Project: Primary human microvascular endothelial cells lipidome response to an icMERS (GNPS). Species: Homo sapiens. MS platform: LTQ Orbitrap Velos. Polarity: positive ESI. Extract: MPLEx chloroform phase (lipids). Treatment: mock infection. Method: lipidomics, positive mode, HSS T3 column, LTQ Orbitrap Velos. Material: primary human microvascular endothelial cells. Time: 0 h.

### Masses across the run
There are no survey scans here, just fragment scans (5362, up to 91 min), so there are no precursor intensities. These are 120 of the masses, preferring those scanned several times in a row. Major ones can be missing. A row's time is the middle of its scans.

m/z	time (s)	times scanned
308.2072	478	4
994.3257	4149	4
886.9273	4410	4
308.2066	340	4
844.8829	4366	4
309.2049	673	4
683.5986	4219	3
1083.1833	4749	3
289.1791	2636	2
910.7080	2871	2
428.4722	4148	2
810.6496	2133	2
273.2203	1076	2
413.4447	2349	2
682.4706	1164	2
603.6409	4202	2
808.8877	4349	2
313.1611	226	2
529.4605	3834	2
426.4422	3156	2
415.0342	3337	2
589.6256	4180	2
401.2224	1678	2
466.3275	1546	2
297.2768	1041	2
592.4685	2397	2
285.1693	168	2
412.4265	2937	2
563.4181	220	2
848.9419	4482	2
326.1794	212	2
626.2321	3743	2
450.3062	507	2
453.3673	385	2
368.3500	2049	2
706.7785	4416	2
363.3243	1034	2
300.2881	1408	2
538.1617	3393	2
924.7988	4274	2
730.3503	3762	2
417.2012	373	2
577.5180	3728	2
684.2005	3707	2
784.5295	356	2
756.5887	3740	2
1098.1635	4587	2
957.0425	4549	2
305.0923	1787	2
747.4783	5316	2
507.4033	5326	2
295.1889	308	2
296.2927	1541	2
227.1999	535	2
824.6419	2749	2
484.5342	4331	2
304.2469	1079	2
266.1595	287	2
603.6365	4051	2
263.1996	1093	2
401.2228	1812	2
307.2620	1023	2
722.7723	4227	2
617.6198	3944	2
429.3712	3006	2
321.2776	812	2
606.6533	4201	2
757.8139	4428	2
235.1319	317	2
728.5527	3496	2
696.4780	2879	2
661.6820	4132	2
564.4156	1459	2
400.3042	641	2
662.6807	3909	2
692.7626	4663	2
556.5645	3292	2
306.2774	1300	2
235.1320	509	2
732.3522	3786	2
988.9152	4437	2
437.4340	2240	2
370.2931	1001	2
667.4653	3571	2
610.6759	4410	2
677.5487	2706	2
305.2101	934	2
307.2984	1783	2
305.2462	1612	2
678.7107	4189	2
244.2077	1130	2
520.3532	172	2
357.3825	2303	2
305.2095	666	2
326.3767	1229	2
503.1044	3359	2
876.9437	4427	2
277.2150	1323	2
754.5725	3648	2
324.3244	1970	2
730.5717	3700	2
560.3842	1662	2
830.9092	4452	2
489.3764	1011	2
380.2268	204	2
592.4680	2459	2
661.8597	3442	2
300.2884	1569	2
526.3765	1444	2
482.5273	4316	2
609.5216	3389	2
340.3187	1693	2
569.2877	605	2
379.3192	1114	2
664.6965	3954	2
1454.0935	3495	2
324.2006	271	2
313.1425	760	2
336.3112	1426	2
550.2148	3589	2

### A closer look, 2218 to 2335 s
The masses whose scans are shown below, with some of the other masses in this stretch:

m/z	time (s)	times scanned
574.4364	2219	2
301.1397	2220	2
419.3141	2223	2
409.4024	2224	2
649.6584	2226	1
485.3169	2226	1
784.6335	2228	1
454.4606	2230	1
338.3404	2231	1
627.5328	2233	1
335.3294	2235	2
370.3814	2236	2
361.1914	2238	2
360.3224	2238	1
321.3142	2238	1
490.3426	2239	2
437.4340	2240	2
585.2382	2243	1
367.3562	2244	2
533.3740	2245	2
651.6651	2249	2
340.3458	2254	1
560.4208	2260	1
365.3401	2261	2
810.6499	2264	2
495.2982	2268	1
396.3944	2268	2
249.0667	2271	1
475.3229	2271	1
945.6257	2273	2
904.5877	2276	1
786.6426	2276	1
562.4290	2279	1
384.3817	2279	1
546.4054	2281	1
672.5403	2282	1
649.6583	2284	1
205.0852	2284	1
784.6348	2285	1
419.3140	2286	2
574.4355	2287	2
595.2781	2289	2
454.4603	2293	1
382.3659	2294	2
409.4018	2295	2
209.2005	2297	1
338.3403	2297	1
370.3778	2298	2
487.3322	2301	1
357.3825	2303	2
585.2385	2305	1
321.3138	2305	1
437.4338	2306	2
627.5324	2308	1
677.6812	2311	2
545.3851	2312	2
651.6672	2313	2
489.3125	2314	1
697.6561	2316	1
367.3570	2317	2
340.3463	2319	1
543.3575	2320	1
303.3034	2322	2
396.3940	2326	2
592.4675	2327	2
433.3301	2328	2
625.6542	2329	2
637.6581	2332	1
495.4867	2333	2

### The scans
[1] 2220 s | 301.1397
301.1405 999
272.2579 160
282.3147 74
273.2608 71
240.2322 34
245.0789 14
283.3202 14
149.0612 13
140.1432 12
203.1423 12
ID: Ion formula probably C16H22NaO4+.

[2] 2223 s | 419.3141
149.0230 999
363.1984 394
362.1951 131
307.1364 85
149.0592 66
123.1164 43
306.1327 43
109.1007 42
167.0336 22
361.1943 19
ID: Likely formula C26H42O4 ([M+H]+, ion C26H43O4+).
Peak assignments:
- 109.1007 = C8H13+
- 123.1164 = C9H15+
- 149.0230 = C8H5O3+
- 149.0592 = C9H9O2+
Candidates for C26H42O4 [M+H]+, with the chance of each:
- 2-(16-methylheptadecoxycarbonyl)benzoic acid, CC(C)CCCCCCCCCCCCCCCOC(=O)c1ccccc1C(=O)O, p=0.06
- Diisononyl phthalate, CC(C)CCCCCCOC(=O)c1ccccc1C(=O)OCCCCCCC(C)C, p=0.04
- 2-octadecoxycarbonylbenzoic acid, CCCCCCCCCCCCCCCCCCOC(=O)c1ccccc1C(=O)O, p=0.03
- not listed, p=0.87

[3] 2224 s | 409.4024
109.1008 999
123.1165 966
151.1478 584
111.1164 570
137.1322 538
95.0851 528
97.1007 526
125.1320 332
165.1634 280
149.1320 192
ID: Likely formula C27H52O2 ([M+H]+, ion C27H53O2+).
Peak assignments:
- 95.0851 = C7H11+
- 97.1007 = C7H13+
- 109.1008 = C8H13+
- 111.1164 = C8H15+
- 123.1165 = C9H15+
- 125.1320 = C9H17+
- 137.1322 = C10H17+
- 149.1320 = C11H17+
- 151.1478 = C11H19+
- 165.1634 = C12H21+

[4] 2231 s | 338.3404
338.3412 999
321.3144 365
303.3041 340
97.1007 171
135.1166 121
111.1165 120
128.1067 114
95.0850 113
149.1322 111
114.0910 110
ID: C22H43NO, seen as [M+H]+: FA 22:1 amide.
Peak assignments:
- 97.1007 = C7H13+
- 111.1165 = C8H15+
- 114.0910 = C6H12NO+
- 128.1067 = C7H14NO+
- 135.1166 = C10H15+
- 149.1322 = C11H17+
- 303.3041 = C22H39+ (loss of H2O + NH3)
- 321.3144 = C22H41O+ (loss of NH3)
- 338.3412 = precursor

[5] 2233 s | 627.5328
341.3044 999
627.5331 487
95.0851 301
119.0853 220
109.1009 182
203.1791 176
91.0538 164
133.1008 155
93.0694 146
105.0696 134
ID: Likely formula C41H72O5 ([M+H-H2O]+, ion C41H71O4+).
Peak assignments:
- 91.0538 = C7H7+
- 93.0694 = C7H9+
- 95.0851 = C7H11+
- 105.0696 = C8H9+
- 109.1009 = C8H13+
- 119.0853 = C9H11+
- 133.1008 = C10H13+
- 203.1791 = C15H23+
- 341.3044 = C21H41O3+
- 627.5331 = precursor

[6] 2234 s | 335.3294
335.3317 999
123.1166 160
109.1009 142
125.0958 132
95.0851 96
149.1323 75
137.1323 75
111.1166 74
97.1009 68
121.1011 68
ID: Ion formula C23H43O+; adduct and structure open.
Peak assignments:
- 95.0851 = C7H11+
- 97.1009 = C7H13+
- 109.1009 = C8H13+
- 111.1166 = C8H15+
- 121.1011 = C9H13+
- 123.1166 = C9H15+
- 125.0958 = C8H13O+
- 137.1323 = C10H17+ (loss of C13H26O)
- 149.1323 = C11H17+ (loss of C12H26O)
- 335.3317 = precursor

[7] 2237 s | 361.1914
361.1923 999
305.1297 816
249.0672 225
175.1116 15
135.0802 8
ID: Likely formula C21H29O3P ([M+H]+, ion C21H30O3P+).
Peak assignments:
- 249.0672 = C13H14O3P+ (loss of C8H16)
- 305.1297 = C17H22O3P+ (loss of C4H8)
- 361.1923 = precursor
Candidates for C21H29O3P [M+H]+, with the chance of each:
- CC(C)(C)c1ccc(OP(C)(=O)Oc2ccc(C(C)(C)C)cc2)cc1, p=0.20
- CC(C)(C)c1ccccc1OP(C)(=O)Oc1ccccc1C(C)(C)C (in silico), p=0.04
- not listed, p=0.76

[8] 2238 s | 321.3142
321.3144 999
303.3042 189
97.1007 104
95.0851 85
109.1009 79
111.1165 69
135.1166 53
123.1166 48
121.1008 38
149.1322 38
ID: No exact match. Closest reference: Lactobacillic acid, CCCCCCC1CC1CCCCCCCCCC(=O)O ([M+H-H2O]+ 279.2682), shifted by +42.0470 (+C3H6). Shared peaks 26, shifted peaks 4. That gives C22H41O+.
Peak assignments:
- 95.0851 = C7H11+
- 97.1007 = C7H13+
- 109.1009 = C8H13+
- 111.1165 = C8H15+
- 121.1008 = C9H13+
- 123.1166 = C9H15+ (loss of C13H26O)
- 135.1166 = C10H15+ (loss of C12H26O)
- 149.1322 = C11H17+ (loss of C11H24O)
- 303.3042 = C22H39+ (loss of H2O)
- 321.3144 = precursor

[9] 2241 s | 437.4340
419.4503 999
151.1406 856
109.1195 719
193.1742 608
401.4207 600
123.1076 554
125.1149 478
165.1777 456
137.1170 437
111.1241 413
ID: Ion formula C29H57O2+; adduct and structure open. A better scan would help confirm this. Some main peaks are unassigned, so the spectrum may be mixed.

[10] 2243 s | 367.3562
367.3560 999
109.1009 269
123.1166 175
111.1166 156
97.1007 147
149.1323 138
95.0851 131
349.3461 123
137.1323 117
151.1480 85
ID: Likely formula C24H46O2 ([M+H]+, ion C24H47O2+). A better scan would help confirm this.
Peak assignments:
- 95.0851 = C7H11+
- 97.1007 = C7H13+
- 109.1009 = C8H13+
- 111.1166 = C8H15+
- 123.1166 = C9H15+
- 137.1323 = C10H17+
- 149.1323 = C11H17+
- 151.1480 = C11H19+
- 349.3461 = C24H45O+ (loss of H2O)
- 367.3560 = precursor

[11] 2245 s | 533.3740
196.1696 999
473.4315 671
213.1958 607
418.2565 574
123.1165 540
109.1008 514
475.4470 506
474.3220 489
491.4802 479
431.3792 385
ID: Small ions: 123.1165 C9H15+, 109.1008 C8H13+.

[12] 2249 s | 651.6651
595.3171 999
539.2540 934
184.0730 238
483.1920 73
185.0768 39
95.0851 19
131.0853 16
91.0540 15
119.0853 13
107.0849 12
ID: Ion formula probably C42H85N2O2+. What was isolated is the M+2 isotope of that ion.

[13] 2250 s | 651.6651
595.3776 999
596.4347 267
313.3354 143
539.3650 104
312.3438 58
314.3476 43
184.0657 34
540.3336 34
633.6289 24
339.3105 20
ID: Ion formula probably C42H85N2O2+. What was isolated is the M+2 isotope of that ion.

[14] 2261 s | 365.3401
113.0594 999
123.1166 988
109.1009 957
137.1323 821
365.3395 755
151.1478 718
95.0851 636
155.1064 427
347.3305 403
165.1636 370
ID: Ion formula C24H45O2+; adduct and structure open.
Peak assignments:
- 95.0851 = C7H11+
- 109.1009 = C8H13+
- 113.0594 = C6H9O2+
- 123.1166 = C9H15+
- 137.1323 = C10H17+
- 151.1478 = C11H19+
- 155.1064 = C9H15O2+
- 165.1636 = C12H21+
- 347.3305 = C24H43O+ (loss of H2O)
- 365.3395 = precursor

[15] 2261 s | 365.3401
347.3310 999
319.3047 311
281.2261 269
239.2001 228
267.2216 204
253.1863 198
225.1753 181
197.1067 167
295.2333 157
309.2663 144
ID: Ion formula C24H45O2+; adduct and structure open. Some main peaks are unassigned, so the spectrum may be mixed.

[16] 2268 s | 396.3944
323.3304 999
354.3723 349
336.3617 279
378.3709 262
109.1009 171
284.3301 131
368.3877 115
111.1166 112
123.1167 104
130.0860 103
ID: Small ions: 123.1167 C9H15+, 111.1166 C8H15+, 109.1009 C8H13+. Tentative formulas, best first: C24H50N3O+, score 0.09.

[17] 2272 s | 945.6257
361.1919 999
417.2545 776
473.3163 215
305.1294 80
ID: Ion formula probably C58H91O6P2+.
Peak assignments:
- 305.1294 = C17H22O3P+
- 361.1919 = C21H30O3P+
Candidates for C29H45O3P [2M+H]+, with the chance of each:
- bis(2,4-ditert-butylphenyl) methyl phosphite, COP(Oc1ccc(C(C)(C)C)cc1C(C)(C)C)Oc1ccc(C(C)(C)C)cc1C(C)(C)C, p=0.29
- CC(C)(C)c1ccc(OP(C)(=O)Oc2ccc(C(C)(C)C)cc2C(C)(C)C)c(C(C)(C)C)c1, p=0.11
- not listed, p=0.60

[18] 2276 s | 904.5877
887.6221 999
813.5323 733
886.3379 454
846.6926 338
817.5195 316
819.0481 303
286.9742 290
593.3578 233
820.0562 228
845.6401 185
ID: Ion formula probably C47H87NO13P+. Some main peaks are unassigned, so the spectrum may be mixed.

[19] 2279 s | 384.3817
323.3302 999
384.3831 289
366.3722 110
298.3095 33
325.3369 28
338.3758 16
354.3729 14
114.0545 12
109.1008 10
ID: Likely formula C24H49NO2 ([M+H]+, ion C24H50NO2+).
Peak assignments:
- 323.3302 = C22H43O+ (loss of C2H7NO)
- 366.3722 = C24H48NO+ (loss of H2O)
- 384.3831 = precursor
Candidates for C24H49NO2 [M+H]+, with the chance of each:
- NAE 22:0, CCCCCCCCCCCCCCCCCCCCCC(=O)NCCO, p=0.29
- not listed, p=0.71

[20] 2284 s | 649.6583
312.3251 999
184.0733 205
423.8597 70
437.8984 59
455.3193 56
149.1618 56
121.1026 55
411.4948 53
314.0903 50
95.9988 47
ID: Ion formula probably C42H85N2O2+.
Peak assignments:
- 312.3251 = C20H42NO+

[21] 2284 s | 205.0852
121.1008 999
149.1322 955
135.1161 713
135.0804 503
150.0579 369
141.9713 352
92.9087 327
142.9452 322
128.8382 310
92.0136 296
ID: Ion formula probably C12H13O3+.

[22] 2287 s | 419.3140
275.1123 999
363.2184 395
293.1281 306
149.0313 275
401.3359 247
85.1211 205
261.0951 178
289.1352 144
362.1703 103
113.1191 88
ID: Ion formula probably C26H43O4+. A better scan would help confirm this. Some main peaks are unassigned, so the spectrum may be mixed.

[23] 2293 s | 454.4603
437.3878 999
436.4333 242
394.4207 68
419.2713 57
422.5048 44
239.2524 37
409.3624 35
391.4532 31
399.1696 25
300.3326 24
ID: Ion formula probably C29H60NO2+. Some main peaks are unassigned, so the spectrum may be mixed.

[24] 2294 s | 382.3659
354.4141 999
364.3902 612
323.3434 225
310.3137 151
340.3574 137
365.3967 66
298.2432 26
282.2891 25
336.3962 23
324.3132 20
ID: Ion formula C24H48NO2+; adduct and structure open. A better scan would help confirm this. Some main peaks are unassigned, so the spectrum may be mixed.

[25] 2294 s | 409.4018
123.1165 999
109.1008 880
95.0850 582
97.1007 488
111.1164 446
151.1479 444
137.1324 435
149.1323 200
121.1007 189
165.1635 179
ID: Likely formula C27H52O2 ([M+H]+, ion C27H53O2+).
Peak assignments:
- 95.0850 = C7H11+
- 97.1007 = C7H13+
- 109.1008 = C8H13+
- 111.1164 = C8H15+
- 121.1007 = C9H13+
- 123.1165 = C9H15+
- 137.1324 = C10H17+
- 149.1323 = C11H17+
- 151.1479 = C11H19+
- 165.1635 = C12H21+

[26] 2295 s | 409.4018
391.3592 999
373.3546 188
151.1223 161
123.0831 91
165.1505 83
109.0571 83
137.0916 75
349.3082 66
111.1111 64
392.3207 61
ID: Ion formula C27H53O2+; adduct and structure open. A better scan would help confirm this. Some main peaks are unassigned, so the spectrum may be mixed.

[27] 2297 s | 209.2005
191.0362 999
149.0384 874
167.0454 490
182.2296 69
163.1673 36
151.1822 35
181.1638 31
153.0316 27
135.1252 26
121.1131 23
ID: Ion formula C13H25N2+; adduct and structure open. A better scan would help confirm this. Some main peaks are unassigned, so the spectrum may be mixed.

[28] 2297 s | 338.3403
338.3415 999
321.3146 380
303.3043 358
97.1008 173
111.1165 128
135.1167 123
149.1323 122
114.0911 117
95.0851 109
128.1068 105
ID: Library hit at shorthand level: FA 22:1 amide | C22H43NO | [M+H]+.
Peak assignments:
- 97.1008 = C7H13+
- 111.1165 = C8H15+
- 114.0911 = C6H12NO+
- 128.1068 = C7H14NO+
- 135.1167 = C10H15+
- 149.1323 = C11H17+
- 303.3043 = C22H39+ (loss of H2O + NH3)
- 321.3146 = C22H41O+ (loss of NH3)
- 338.3415 = precursor

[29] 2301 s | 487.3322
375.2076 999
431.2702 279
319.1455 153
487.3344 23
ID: Likely formula C30H47O3P ([M+H]+, ion C30H48O3P+).
Peak assignments:
- 319.1455 = C18H24O3P+ (loss of C12H24)
- 375.2076 = C22H32O3P+ (loss of C8H16)
- 431.2702 = C26H40O3P+ (loss of C4H8)
- 487.3344 = precursor
Candidates for C30H47O3P [M+H]+, with the chance of each:
- CCP(=O)(Oc1ccc(C(C)(C)C)cc1C(C)(C)C)Oc1ccc(C(C)(C)C)cc1C(C)(C)C (in silico), p=0.08
- bis(2,4-ditert-butyl-6-methylphenyl) hydrogen phosphite, Cc1cc(C(C)(C)C)cc(C(C)(C)C)c1OP(O)Oc1c(C)cc(C(C)(C)C)cc1C(C)(C)C, p=0.06
- bis(2,4-ditert-butylphenyl) ethyl phosphite, CCOP(Oc1ccc(C(C)(C)C)cc1C(C)(C)C)Oc1ccc(C(C)(C)C)cc1C(C)(C)C, p=0.04
- bis(2,6-ditert-butyl-4-methylphenyl) hydrogen phosphite, Cc1cc(C(C)(C)C)c(OP(O)Oc2c(C(C)(C)C)cc(C)cc2C(C)(C)C)c(C(C)(C)C)c1, p=0.04
- not listed, p=0.78

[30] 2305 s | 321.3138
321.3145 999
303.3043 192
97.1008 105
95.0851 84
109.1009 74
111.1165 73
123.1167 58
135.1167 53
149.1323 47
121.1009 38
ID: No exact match. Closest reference: Lactobacillic acid, CCCCCCC1CC1CCCCCCCCCC(=O)O ([M+H-H2O]+ 279.2682), shifted by +42.0470 (+C3H6). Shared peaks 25, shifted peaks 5. That gives C22H41O+.
Peak assignments:
- 95.0851 = C7H11+
- 97.1008 = C7H13+
- 109.1009 = C8H13+
- 111.1165 = C8H15+
- 121.1009 = C9H13+
- 123.1167 = C9H15+ (loss of C13H26O)
- 135.1167 = C10H15+ (loss of C12H26O)
- 149.1323 = C11H17+ (loss of C11H24O)
- 303.3043 = C22H39+ (loss of H2O)
- 321.3145 = precursor

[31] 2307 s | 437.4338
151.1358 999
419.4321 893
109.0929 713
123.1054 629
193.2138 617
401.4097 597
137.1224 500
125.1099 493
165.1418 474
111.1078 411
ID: Ion formula C29H57O2+; adduct and structure open. A better scan would help confirm this. Some main peaks are unassigned, so the spectrum may be mixed.

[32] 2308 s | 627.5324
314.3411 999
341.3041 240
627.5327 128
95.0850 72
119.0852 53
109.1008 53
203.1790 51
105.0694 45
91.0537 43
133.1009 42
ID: Ion formula probably C41H71O4+. Some main peaks are unassigned, so the spectrum may be mixed.

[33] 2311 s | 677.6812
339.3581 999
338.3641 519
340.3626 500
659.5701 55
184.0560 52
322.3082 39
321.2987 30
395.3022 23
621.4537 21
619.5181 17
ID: Ion formula probably C44H87N2O2+. What was isolated is the M+2 isotope of that ion.

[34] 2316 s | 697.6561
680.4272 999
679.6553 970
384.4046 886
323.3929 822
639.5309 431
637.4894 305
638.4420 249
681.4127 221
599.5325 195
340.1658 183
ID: Ion formula C44H86N2NaO2+; adduct and structure open. This ion alone may not settle the call. Some main peaks are unassigned, so the spectrum may be mixed.

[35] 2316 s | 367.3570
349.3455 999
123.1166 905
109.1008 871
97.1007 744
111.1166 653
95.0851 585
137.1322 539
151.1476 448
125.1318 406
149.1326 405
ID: Likely formula C24H46O2 ([M+H]+, ion C24H47O2+).
Peak assignments:
- 95.0851 = C7H11+
- 97.1007 = C7H13+
- 109.1008 = C8H13+
- 111.1166 = C8H15+
- 123.1166 = C9H15+
- 125.1318 = C9H17+
- 137.1322 = C10H17+
- 149.1326 = C11H17+
- 151.1476 = C11H19+
- 349.3455 = C24H45O+ (loss of H2O)

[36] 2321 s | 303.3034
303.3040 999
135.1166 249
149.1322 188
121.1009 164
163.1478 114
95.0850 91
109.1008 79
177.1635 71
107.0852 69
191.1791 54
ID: Ion formula C22H39+; adduct and structure open.
Peak assignments:
- 95.0850 = C7H11+
- 107.0852 = C8H11+ (loss of C14H28)
- 109.1008 = C8H13+ (loss of C14H26)
- 121.1009 = C9H13+ (loss of C13H26)
- 135.1166 = C10H15+ (loss of C12H24)
- 149.1322 = C11H17+ (loss of C11H22)
- 163.1478 = C12H19+ (loss of C10H20)
- 177.1635 = C13H21+ (loss of C9H18)
- 191.1791 = C14H23+ (loss of C8H16)
- 303.3040 = precursor
Candidates for C22H38 [M+H]+, with the chance of each:
- CCC=CCC=CCC=CCC=CCCCCCCCCC (in silico), p=0.11
- not listed, p=0.89

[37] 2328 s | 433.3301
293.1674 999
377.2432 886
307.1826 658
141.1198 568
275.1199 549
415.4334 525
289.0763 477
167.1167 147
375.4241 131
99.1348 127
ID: Ion formula probably C27H45O4+. A better scan would help confirm this. Some main peaks are unassigned, so the spectrum may be mixed.

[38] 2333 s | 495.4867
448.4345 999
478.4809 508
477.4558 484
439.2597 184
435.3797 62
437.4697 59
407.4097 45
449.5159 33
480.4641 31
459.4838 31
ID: Ion formula C31H63N2O2+; adduct and structure open. A better scan would help confirm this.

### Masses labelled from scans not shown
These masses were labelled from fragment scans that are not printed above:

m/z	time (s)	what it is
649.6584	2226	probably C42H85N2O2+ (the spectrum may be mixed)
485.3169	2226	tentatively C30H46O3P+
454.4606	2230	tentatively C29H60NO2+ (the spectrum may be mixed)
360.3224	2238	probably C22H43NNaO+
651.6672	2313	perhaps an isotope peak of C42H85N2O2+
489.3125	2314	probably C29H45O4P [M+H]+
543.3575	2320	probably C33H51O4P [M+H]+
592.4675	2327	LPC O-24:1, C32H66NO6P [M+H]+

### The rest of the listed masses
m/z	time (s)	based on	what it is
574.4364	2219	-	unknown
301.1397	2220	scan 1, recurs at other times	tentatively C16H22NaO4+ (perhaps background, or a peak's tail)
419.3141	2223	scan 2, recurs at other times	probably C26H42O4 [M+H]+ (perhaps background, or a peak's tail)
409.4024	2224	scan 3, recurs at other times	probably C27H52O2 [M+H]+ (perhaps background, or a peak's tail)
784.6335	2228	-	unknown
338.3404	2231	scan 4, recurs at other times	putatively FA 22:1 amide, C22H43NO [M+H]+, usually a lab contaminant (perhaps background, or a peak's tail)
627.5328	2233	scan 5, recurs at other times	probably C41H72O5 [M+H-H2O]+ (perhaps background, or a peak's tail)
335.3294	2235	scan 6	C23H43O+
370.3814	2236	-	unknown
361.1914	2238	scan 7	probably C21H29O3P [M+H]+
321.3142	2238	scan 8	C22H41O+
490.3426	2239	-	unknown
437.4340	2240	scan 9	probably C29H57O2+ (the spectrum may be mixed)
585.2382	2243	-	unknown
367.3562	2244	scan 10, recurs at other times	probably C24H46O2 [M+H]+ (perhaps background, or a peak's tail)
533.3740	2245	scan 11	unknown
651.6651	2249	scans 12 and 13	perhaps an isotope peak of C42H85N2O2+
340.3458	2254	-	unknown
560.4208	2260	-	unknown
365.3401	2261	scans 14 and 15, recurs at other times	C24H45O2+ (perhaps background, or a peak's tail)
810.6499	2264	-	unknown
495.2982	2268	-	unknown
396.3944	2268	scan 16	unknown
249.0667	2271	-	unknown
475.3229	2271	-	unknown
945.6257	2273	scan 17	tentatively C58H91O6P2+
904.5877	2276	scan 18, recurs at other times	tentatively C47H87NO13P+ (the spectrum may be mixed) (perhaps background, or a peak's tail)
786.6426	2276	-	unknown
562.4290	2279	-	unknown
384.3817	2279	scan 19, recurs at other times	probably C24H49NO2 [M+H]+ (perhaps background, or a peak's tail)
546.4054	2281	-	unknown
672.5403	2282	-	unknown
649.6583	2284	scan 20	tentatively C42H85N2O2+
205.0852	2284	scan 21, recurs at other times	tentatively C12H13O3+ (perhaps background, or a peak's tail)
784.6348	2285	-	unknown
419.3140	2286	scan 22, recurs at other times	tentatively C26H43O4+ (the spectrum may be mixed) (perhaps background, or a peak's tail)
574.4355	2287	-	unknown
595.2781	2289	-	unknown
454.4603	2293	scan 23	tentatively C29H60NO2+ (the spectrum may be mixed)
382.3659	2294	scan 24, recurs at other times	probably C24H48NO2+ (the spectrum may be mixed) (perhaps background, or a peak's tail)
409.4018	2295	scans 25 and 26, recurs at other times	probably C27H52O2 [M+H]+ (perhaps background, or a peak's tail)
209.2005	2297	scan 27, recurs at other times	probably C13H25N2+ (the spectrum may be mixed) (perhaps background, or a peak's tail)
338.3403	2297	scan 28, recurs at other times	putatively FA 22:1 amide, C22H43NO [M+H]+, usually a lab contaminant (perhaps background, or a peak's tail)
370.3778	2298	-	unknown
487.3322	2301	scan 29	probably C30H47O3P [M+H]+
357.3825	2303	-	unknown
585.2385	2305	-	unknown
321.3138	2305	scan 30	C22H41O+
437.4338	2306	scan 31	probably C29H57O2+ (the spectrum may be mixed)
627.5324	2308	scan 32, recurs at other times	tentatively C41H71O4+ (the spectrum may be mixed) (perhaps background, or a peak's tail)
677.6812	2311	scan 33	perhaps an isotope peak of C44H87N2O2+
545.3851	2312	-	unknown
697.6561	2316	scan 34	probably C44H86N2NaO2+ (the spectrum may be mixed)
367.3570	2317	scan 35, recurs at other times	probably C24H46O2 [M+H]+ (perhaps background, or a peak's tail)
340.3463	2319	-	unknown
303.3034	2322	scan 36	C22H39+
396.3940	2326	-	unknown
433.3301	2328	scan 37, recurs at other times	tentatively C27H45O4+ (the spectrum may be mixed) (perhaps background, or a peak's tail)
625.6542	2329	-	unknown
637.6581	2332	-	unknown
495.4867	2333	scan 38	probably C31H63N2O2+